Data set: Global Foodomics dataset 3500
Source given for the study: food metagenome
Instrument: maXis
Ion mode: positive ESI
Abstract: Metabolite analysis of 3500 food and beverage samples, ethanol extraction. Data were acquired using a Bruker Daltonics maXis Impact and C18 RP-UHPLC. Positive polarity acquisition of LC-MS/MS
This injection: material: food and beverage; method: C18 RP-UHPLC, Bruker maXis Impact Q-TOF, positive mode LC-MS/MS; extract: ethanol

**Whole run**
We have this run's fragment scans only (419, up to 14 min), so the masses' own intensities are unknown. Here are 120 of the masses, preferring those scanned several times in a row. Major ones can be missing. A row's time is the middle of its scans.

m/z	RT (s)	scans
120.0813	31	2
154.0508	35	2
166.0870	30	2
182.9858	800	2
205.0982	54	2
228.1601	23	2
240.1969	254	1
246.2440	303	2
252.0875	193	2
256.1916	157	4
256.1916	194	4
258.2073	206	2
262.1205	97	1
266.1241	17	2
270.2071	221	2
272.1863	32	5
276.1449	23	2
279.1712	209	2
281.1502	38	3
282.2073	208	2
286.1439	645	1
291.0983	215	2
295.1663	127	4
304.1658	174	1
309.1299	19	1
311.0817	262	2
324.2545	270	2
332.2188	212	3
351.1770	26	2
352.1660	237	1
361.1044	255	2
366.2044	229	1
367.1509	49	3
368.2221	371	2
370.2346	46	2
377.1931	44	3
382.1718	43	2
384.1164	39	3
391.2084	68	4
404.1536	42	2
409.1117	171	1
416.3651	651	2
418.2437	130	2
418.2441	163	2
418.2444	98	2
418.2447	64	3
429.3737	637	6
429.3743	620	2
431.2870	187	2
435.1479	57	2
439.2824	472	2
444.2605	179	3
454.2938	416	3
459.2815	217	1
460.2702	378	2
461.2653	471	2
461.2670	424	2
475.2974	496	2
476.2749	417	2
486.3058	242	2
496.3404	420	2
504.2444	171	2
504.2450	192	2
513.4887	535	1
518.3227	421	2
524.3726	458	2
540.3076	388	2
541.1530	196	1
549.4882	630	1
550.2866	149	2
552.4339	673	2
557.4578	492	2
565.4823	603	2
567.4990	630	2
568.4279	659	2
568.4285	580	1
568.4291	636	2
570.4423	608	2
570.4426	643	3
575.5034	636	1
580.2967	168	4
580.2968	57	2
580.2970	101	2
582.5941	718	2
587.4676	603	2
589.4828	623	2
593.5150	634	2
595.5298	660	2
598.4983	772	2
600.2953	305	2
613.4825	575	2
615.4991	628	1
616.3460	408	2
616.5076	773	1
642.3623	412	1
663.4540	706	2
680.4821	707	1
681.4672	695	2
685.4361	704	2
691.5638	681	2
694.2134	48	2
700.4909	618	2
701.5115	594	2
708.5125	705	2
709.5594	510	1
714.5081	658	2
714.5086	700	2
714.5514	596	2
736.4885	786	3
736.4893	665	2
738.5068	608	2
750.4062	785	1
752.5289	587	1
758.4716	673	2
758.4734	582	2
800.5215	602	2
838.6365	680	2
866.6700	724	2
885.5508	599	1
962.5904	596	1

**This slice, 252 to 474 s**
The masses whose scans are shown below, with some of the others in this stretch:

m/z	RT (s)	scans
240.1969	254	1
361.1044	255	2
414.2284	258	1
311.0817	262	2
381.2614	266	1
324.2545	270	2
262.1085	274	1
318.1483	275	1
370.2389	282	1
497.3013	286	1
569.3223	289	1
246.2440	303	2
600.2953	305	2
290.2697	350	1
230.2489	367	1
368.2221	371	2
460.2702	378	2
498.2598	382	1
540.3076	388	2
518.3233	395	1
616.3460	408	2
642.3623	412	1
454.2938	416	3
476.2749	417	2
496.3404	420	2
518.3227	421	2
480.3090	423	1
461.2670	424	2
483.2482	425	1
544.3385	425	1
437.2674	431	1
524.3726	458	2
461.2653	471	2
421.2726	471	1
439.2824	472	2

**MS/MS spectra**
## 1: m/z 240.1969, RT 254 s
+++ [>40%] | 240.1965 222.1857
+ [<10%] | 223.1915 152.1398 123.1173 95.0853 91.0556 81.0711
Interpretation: Ion C14H26NO2+, likely [M+H]+ of C14H25NO2; structure open.
Fragment ions: 240.1965 precursor | 222.1857 C14H24NO+ (loss of H2O) | 123.1173 C9H15+ | 95.0853 C7H11+ | 91.0556 C7H7+ | 81.0711 C6H9+

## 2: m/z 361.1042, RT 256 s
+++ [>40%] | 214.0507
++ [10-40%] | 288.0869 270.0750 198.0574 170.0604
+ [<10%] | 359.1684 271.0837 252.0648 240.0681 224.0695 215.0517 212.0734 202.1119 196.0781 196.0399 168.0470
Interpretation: Best ion formula, uncertain: C17H17N2O7+.
Fragment ions: 288.0869 C15H14NO5+ (loss of C2H3NO2) | 270.0750 C12H14O7+• | 214.0507 C12H8NO3+ | 170.0604 C11H8NO+

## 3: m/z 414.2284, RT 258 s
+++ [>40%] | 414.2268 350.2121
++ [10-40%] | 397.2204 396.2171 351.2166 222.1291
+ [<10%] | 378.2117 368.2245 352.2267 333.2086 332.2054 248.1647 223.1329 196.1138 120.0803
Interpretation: Ion C24H32NO5+, likely [M+H]+ of C24H31NO5; structure open.
Fragment ions: 414.2268 precursor | 396.2171 C24H30NO4+ (loss of H2O) | 368.2245 C23H30NO3+ (loss of CH2O2) | 350.2121 C23H28NO2+ (loss of CH2O2 + H2O) | 333.2086 C20H29O4+ (loss of C4H3NO) | 248.1647 C15H22NO2+ | 222.1291 C16H16N+ | 196.1138 C14H14N+ | 120.0803 C8H10N+
Chance of each structure for C24H31NO5 [M+H]+: CC1CCC=C2CC3OC(=O)C(CNC(Cc4ccccc4)C(=O)O)C3C(O)C21C (in silico) (0.07) | CC12CCCC3(CO3)C1CC1C(C2)OC(=O)C1CNC(Cc1ccccc1)C(=O)O (in silico) (0.05) | not listed (0.88)

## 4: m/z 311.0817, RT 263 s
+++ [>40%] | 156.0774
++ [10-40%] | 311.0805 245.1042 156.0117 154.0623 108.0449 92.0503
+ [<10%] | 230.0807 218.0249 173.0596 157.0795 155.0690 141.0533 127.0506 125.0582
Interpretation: [M+H]+ of C12H14N4O4S, probably Sulfadimethoxine, COc1cc(NS(=O)(=O)c2ccc(N)cc2)nc(OC)n1. Class: Benzene and substituted derivatives.
Fragment ions: 311.0805 precursor | 245.1042 C12H13N4O2+ (loss of H2O2S) | 218.0249 C6H8N3O4S+ (*S(=O)(=O)Nc1cc(OC)nc(OC)n1) | 156.0774 C6H10N3O2+ (*Nc1cc(OC)nc(OC)n1) | 156.0117 C6H6NO2S+ (*S(=O)(=O)c1ccc(N)cc1) | 154.0623 C6H8N3O2+ (*Nc1cc(OC)nc(OC)n1) | 127.0506 C5H7N2O2+ | 108.0449 C6H6NO+ | 92.0503 C6H6N+ (*c1ccc(N)cc1)
Chance of each structure for C12H14N4O4S [M+H]+: Sulfadimethoxine, COc1cc(NS(=O)(=O)c2ccc(N)cc2)nc(OC)n1 (0.78) | sulphamoprine, COc1cc(OC)nc(NS(=O)(=O)c2ccc(N)cc2)n1 (0.09) | Sulfadoxine, COc1ncnc(NS(=O)(=O)c2ccc(N)cc2)c1OC (0.05) | not listed (0.08)

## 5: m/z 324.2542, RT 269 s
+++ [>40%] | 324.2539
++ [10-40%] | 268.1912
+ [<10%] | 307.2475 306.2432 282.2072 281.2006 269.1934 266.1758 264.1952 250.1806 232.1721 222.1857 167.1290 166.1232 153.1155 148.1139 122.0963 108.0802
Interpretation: Ion C19H34NO3+, likely [M+H]+ of C19H33NO3; structure open.
Fragment ions: 324.2539 precursor | 306.2432 C19H32NO2+ (loss of H2O) | 282.2072 C16H28NO3+ (loss of C3H6) | 281.2006 C16H27NO3+• | 268.1912 C15H26NO3+ (loss of C4H8) | 266.1758 C15H24NO3+ (loss of C4H10) | 250.1806 C15H24NO2+ (loss of C4H10O) | 222.1857 C14H24NO+ | 166.1232 C10H16NO+ | 122.0963 C8H12N+

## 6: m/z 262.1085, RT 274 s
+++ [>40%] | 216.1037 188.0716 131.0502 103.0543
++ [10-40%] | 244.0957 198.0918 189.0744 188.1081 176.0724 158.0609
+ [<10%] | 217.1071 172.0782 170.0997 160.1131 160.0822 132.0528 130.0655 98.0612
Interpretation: Ion C14H16NO4+, likely [M+H]+ of C14H15NO4; structure open.
Fragment ions: 216.1037 C13H14NO2+ (loss of CH2O2) | 198.0918 C13H12NO+ (loss of CH2O2 + H2O) | 188.1081 C12H14NO+ (loss of C2H2O3) | 188.0716 C11H10NO2+ (loss of C3H6O2) | 176.0724 C10H10NO2+ (loss of C4H6O2) | 158.0609 C10H8NO+ | 131.0502 C9H7O+ | 130.0655 C9H8N+ | 103.0543 C8H7+ | 98.0612 C5H8NO+

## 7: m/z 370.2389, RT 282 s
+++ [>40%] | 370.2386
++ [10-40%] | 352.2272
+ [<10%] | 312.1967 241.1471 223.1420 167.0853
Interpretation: Best ion formula, uncertain: C23H32NO3+.
Fragment ions: 370.2386 precursor | 352.2272 C23H30NO2+ (loss of H2O) | 312.1967 C20H26NO2+ (loss of C3H6O) | 241.1471 C16H19NO+• | 167.0853 C13H11+

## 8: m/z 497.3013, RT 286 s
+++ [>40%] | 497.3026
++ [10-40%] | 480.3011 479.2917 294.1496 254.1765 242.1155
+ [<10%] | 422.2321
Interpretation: Best ion formula, uncertain: C29H41N2O5+.
Fragment ions: 497.3026 precursor | 480.3011 C29H40N2O4+• | 479.2917 C29H39N2O4+ (loss of H2O) | 422.2321 C26H32NO4+ (loss of C3H9NO) | 294.1496 C19H20NO2+ | 254.1765 C14H24NO3+ | 242.1155 C12H18O5+•

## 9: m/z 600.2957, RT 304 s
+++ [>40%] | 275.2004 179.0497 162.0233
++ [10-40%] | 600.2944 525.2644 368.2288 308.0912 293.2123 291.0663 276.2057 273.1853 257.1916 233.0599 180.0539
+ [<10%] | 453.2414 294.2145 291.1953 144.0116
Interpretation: Ion C28H46N3O9S+, likely [M+H]+ of C28H45N3O9S; structure open. Class: Carboxylic acids and derivatives.
Fragment ions: 600.2944 precursor | 525.2644 C26H41N2O7S+ (loss of C2H5NO2) | 293.2123 C18H29O3+ | 273.1853 C18H25O2+ | 257.1916 C18H25O+ | 162.0233 C5H8NO3S+ | 144.0116 C5H6NO2S+

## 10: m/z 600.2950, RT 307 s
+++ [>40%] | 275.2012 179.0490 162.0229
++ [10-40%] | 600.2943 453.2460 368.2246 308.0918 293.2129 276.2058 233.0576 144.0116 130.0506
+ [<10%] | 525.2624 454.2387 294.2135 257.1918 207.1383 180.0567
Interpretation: Ion C28H46N3O9S+, likely [M+H]+ of C28H45N3O9S; structure open. Class: Carboxylic acids and derivatives.
Fragment ions: 600.2943 precursor | 525.2624 C26H41N2O7S+ (loss of C2H5NO2) | 454.2387 C22H36N3O5S+ | 293.2129 C18H29O3+ | 275.2012 C18H27O2+ | 257.1918 C18H25O+ | 233.0576 C11H9N2O4+ | 207.1383 C13H19O2+ | 180.0567 C11H6N3+ | 162.0229 C5H8NO3S+ | 144.0116 C5H6NO2S+ | 130.0506 C5H8NO3+

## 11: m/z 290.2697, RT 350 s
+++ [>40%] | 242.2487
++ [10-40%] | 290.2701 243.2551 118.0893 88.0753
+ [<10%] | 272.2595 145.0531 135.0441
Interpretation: Best ion formula, uncertain: C16H36NO3+.
Fragment ions: 290.2701 precursor | 272.2595 C16H34NO2+ (loss of H2O) | 242.2487 C15H32NO+ (loss of CH4O2) | 88.0753 C4H10NO+
Chance of each structure for C16H36NO3 [M]+: dodecyl-hydroxy-bis(2-hydroxyethyl)azanium, CCCCCCCCCCCC[N+](O)(CCO)CCO (0.43) | not listed (0.57)

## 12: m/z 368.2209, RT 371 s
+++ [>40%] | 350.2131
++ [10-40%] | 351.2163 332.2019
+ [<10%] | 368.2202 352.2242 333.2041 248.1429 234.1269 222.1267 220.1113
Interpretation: Best ion formula, uncertain: C23H30NO3+.
Fragment ions: 368.2202 precursor | 350.2131 C23H28NO2+ (loss of H2O) | 332.2019 C23H26NO+ (loss of 2 H2O)

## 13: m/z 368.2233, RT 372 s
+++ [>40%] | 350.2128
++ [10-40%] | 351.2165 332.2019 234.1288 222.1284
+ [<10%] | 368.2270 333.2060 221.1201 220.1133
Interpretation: Best ion formula, uncertain: C23H30NO3+.
Fragment ions: 368.2270 precursor | 350.2128 C23H28NO2+ (loss of H2O) | 332.2019 C23H26NO+ (loss of 2 H2O) | 234.1288 C17H16N+ | 222.1284 C16H16N+ | 220.1133 C16H14N+

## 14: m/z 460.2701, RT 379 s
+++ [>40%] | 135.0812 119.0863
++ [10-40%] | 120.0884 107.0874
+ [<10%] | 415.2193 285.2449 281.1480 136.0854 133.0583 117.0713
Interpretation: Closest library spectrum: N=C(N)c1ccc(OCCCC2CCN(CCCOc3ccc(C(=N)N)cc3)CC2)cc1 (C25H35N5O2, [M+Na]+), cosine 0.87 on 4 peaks; too weak to name it. No formula scored well. Low-mass fragments fit 119.0863 C9H11+.

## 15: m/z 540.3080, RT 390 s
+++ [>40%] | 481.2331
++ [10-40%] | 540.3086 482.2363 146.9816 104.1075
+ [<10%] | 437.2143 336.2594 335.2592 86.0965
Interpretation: Ion C26H48NNaO7P+, likely [M+Na]+ of C26H48NO7P; structure open. Class: Glycerophospholipids.
Fragment ions: 540.3086 precursor | 481.2331 C23H39NaO7P+ (loss of C3H9N) | 146.9816 C2H5NaO4P+ | 104.1075 C5H14NO+ | 86.0965 C5H12N+

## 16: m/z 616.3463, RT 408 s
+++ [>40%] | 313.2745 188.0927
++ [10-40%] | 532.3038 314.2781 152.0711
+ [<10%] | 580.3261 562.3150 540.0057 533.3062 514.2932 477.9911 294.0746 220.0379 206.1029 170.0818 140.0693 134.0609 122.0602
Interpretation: Ion C27H55NO12P+, likely [M+H]+ of C27H54NO12P; structure open. Class: Glycerophospholipids.
Fragment ions: 580.3261 C27H51NO10P+ (loss of 2 H2O) | 562.3150 C27H49NO9P+ (loss of 3 H2O) | 532.3038 C26H47NO8P+ | 514.2932 C26H45NO7P+ | 313.2745 C19H37O3+ | 294.0746 C10H17NO7P+ | 220.0379 C7H11NO5P+ | 206.1029 C8H16NO5+ | 188.0927 C8H14NO4+ | 170.0818 C8H12NO3+ | 152.0711 C8H10NO2+ | 122.0602 C7H8NO+
Chance of each structure for C27H54NO12P [M+H]+: CCCCCCCCCCCCCCCC(=O)OCC(O)COP(=O)(O)OCCNCC1(O)OCC(O)C(O)C1O (0.41) | CCCCCCCCCCCCCCCC(=O)OC(CO)COP(=O)(O)OCCNCC1(O)OCC(O)C(O)C1O (0.13) | not listed (0.46)

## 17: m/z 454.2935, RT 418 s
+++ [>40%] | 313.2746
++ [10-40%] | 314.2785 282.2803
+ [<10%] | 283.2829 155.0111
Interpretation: Lipid: LPE 16:0 (C21H44NO7P, [M+H]+). Branching and the place of the chain on the backbone are not determined.
Fragment ions: 313.2746 C19H37O3+ | 282.2803 C18H36NO+

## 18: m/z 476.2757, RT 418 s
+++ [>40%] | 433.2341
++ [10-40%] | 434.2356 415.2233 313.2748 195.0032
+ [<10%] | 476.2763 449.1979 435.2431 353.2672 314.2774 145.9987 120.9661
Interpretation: Comes out with scan 17, and the two masses fit one molecule, C21H44NO7P, as [M+H]+ there and [M+Na]+ here. [M+Na]+ of LPE 16:0, C21H44NO7P; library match, given at the level the spectrum supports. Branching and the place of the chain on the backbone are not determined.
Fragment ions: 476.2763 precursor | 433.2341 C19H39NaO7P+ (loss of C2H5N) | 415.2233 C19H37NaO6P+ (loss of C2H7NO) | 353.2672 C19H38NaO4+ | 313.2748 C19H37O3+ | 195.0032 C3H9NaO6P+ | 145.9987 C2H6NNaO3P+

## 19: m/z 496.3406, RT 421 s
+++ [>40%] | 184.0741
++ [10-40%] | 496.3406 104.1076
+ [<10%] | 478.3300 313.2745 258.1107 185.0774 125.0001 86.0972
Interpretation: [M+H]+ of LPC 16:0, C24H50NO7P (rule-based lipid annotation).
Fragment ions: 496.3406 precursor | 478.3300 C24H49NO6P+ (loss of H2O) | 313.2745 C19H37O3+ | 184.0741 C5H15NO4P+ | 125.0001 C2H6O4P+ | 104.1076 C5H14NO+

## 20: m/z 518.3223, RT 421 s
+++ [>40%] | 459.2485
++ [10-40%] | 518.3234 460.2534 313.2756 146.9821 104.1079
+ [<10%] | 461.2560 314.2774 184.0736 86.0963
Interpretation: Elutes with scan 19, and together they fit one molecule, C24H50NO7P, as [M+H]+ there and [M+Na]+ here. Tentative: LPC 16:0 (C24H50NO7P, [M+Na]+). Compound class: lysophosphatidylcholine.
Fragment ions: 518.3234 precursor | 459.2485 C21H41NaO7P+ (loss of C3H9N) | 313.2756 C19H37O3+ | 146.9821 C2H5NaO4P+ | 104.1079 C5H14NO+ | 86.0963 C5H12N+

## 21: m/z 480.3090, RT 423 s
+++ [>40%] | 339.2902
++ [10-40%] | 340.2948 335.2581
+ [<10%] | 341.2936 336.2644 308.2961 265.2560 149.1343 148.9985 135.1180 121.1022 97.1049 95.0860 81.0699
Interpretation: Level 3: LPE 18:1 | C23H46NO7P | [M+H]+. The chain is known only by its carbons and double bonds.
Fragment ions: 339.2902 C21H39O3+ | 335.2581 C21H35O3+ | 308.2961 C20H38NO+ | 135.1180 C10H15+ | 121.1022 C9H13+ | 95.0860 C7H11+

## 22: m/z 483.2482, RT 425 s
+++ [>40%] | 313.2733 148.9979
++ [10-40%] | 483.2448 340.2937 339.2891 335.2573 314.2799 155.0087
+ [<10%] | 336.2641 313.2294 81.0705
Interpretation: Ion C23H41NaO7P+, likely [M+Na]+ of C23H41O7P; structure open. Class: Glycerophospholipids.
Fragment ions: 483.2448 precursor | 335.2573 C19H36NaO3+ | 313.2733 C19H37O3+ | 148.9979 C2H7NaO4P+
Chance of each structure for C23H41O7P [M+Na]+: CCC=CCC=CCC=CCCCCCCCC(=O)OCC(O)COP(=O)(O)OCC (0.49) | not listed (0.51)

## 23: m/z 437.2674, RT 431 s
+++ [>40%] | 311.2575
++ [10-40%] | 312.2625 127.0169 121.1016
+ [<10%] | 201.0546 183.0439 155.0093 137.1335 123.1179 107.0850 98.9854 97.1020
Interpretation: Ion C21H42O7P+, likely [M+H]+ of C21H41O7P; structure open. Class: Glycerophospholipids.
Fragment ions: 311.2575 C19H35O3+ | 137.1335 C10H17+ | 127.0169 C2H8O4P+ | 123.1179 C9H15+ | 121.1016 C9H13+ | 107.0850 C8H11+ | 98.9854 H4O4P+ | 97.1020 C7H13+
Chance of each structure for C21H41O7P [M+H]+: CCCCCCC=CCCCCCCCC(=O)OCC(O)COP(=O)(O)OCC (in silico) (0.19) | not listed (0.81)

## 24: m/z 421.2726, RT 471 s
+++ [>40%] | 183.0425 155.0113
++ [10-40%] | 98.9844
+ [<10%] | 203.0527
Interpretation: The ion is C21H42O6P+. This ion alone may not settle the call.
Fragment ions: 183.0425 C5H12O5P+ | 155.0113 C3H8O5P+ | 98.9844 H4O4P+

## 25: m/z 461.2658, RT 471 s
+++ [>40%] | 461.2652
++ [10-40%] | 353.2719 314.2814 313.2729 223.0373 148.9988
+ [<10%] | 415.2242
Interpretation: [M+Na]+ of C21H43O7P; a weak lead is CCCCCCCCCCCCCCCC(=O)OCC(O)COP(=O)(O)OCC or something close to it.
Fragment ions: 461.2652 precursor | 415.2242 C19H37NaO6P+ (loss of C2H6O) | 353.2719 C21H37O4+ | 148.9988 C2H7NaO4P+

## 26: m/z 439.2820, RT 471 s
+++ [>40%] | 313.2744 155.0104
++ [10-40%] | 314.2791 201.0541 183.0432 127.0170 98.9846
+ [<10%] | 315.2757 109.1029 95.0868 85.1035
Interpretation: Comes out with scan 25, and the two masses fit one molecule, C21H43O7P, as [M+Na]+ there and [M+H]+ here. [M+H]+ of C21H43O7P; a weak lead is CCCCCCCCCCCCCCCC(=O)OCC(O)COP(=O)(O)OCC or something close to it. Class: Glycerophospholipids.
Fragment ions: 313.2744 C19H37O3+ | 201.0541 C5H14O6P+ | 183.0432 C5H12O5P+ | 155.0104 C3H8O5P+ | 127.0170 C2H8O4P+ | 98.9846 H4O4P+

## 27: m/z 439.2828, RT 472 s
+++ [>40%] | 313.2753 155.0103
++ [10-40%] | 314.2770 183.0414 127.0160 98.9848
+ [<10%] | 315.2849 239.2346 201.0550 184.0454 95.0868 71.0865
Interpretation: Comes out with scan 25, and together they fit one molecule, C21H43O7P, as [M+Na]+ there and [M+H]+ here. [M+H]+ of C21H43O7P; a weak lead is CCCCCCCCCCCCCCCC(=O)OCC(O)COP(=O)(O)OCC or something close to it. Class: Glycerophospholipids.
Fragment ions: 313.2753 C19H37O3+ | 183.0414 C5H12O5P+ | 155.0103 C3H8O5P+ | 127.0160 C2H8O4P+ | 98.9848 H4O4P+

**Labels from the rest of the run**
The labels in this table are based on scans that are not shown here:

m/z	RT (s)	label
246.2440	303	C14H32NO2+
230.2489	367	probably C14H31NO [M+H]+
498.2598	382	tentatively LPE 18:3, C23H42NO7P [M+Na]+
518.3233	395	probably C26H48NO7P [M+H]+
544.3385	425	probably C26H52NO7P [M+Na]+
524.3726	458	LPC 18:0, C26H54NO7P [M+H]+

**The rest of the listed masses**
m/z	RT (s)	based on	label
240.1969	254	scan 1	probably C14H25NO2 [M+H]+
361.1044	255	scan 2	tentatively C17H17N2O7+
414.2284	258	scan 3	probably C24H31NO5 [M+H]+
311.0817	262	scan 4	likely Sulfadimethoxine, C12H14N4O4S [M+H]+, often an added standard
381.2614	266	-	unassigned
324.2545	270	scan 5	probably C19H33NO3 [M+H]+
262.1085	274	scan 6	probably C14H15NO4 [M+H]+
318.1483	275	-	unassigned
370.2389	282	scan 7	tentatively C23H32NO3+
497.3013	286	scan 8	tentatively C29H41N2O5+
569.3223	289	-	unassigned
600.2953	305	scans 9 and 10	probably C28H45N3O9S [M+H]+
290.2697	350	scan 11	tentatively C16H36NO3+
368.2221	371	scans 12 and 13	tentatively C23H30NO3+
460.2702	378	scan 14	unassigned
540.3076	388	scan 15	probably C26H48NO7P [M+Na]+
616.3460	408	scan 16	probably C27H54NO12P [M+H]+
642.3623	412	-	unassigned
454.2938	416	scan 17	LPE 16:0, C21H44NO7P [M+H]+
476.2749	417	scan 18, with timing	probably [M+Na]+ of the molecule that gives 454.2938 (LPE 16:0)
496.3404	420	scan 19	LPC 16:0, C24H50NO7P [M+H]+
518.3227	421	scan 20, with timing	probably [M+Na]+ of the molecule that gives 496.3404 (LPC 16:0)
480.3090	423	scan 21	LPE 18:1, C23H46NO7P [M+H]+
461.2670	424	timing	probably [M+H]+ of the molecule that gives 483.2482 (C23H41O7P)
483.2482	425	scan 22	probably C23H41O7P [M+Na]+
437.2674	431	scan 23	probably C21H41O7P [M+H]+
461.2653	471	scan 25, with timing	probably [M+Na]+ of the molecule that gives 439.2824 (tentatively CCCCCCCCCCCCCCCC(=O)OCC(O)COP(=O)(O)OCC or an isomer)
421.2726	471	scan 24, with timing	probably [M+H-H2O]+ of the molecule that gives 439.2824 (tentatively CCCCCCCCCCCCCCCC(=O)OCC(O)COP(=O)(O)OCC or an isomer)
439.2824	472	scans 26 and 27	tentatively CCCCCCCCCCCCCCCC(=O)OCC(O)COP(=O)(O)OCC or an isomer, C21H43O7P [M+H]+

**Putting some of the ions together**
- At 416 s, 2 masses probably come from one molecule, LPE 16:0 (C21H44NO7P): 454.2938 [M+H]+ and 476.2749 [M+Na]+.
- At 420 s, 2 masses probably come from one molecule, LPC 16:0 (C24H50NO7P): 496.3404 [M+H]+ and 518.3227 [M+Na]+.
- At 425 s, 2 masses probably come from one molecule, C23H41O7P: 483.2482 [M+Na]+ and 461.2670 [M+H]+.
- At 472 s, 3 masses probably come from one molecule, tentatively CCCCCCCCCCCCCCCC(=O)OCC(O)COP(=O)(O)OCC or an isomer (C21H43O7P): 439.2824 [M+H]+, 461.2653 [M+Na]+ and 421.2726 [M+H-H2O]+.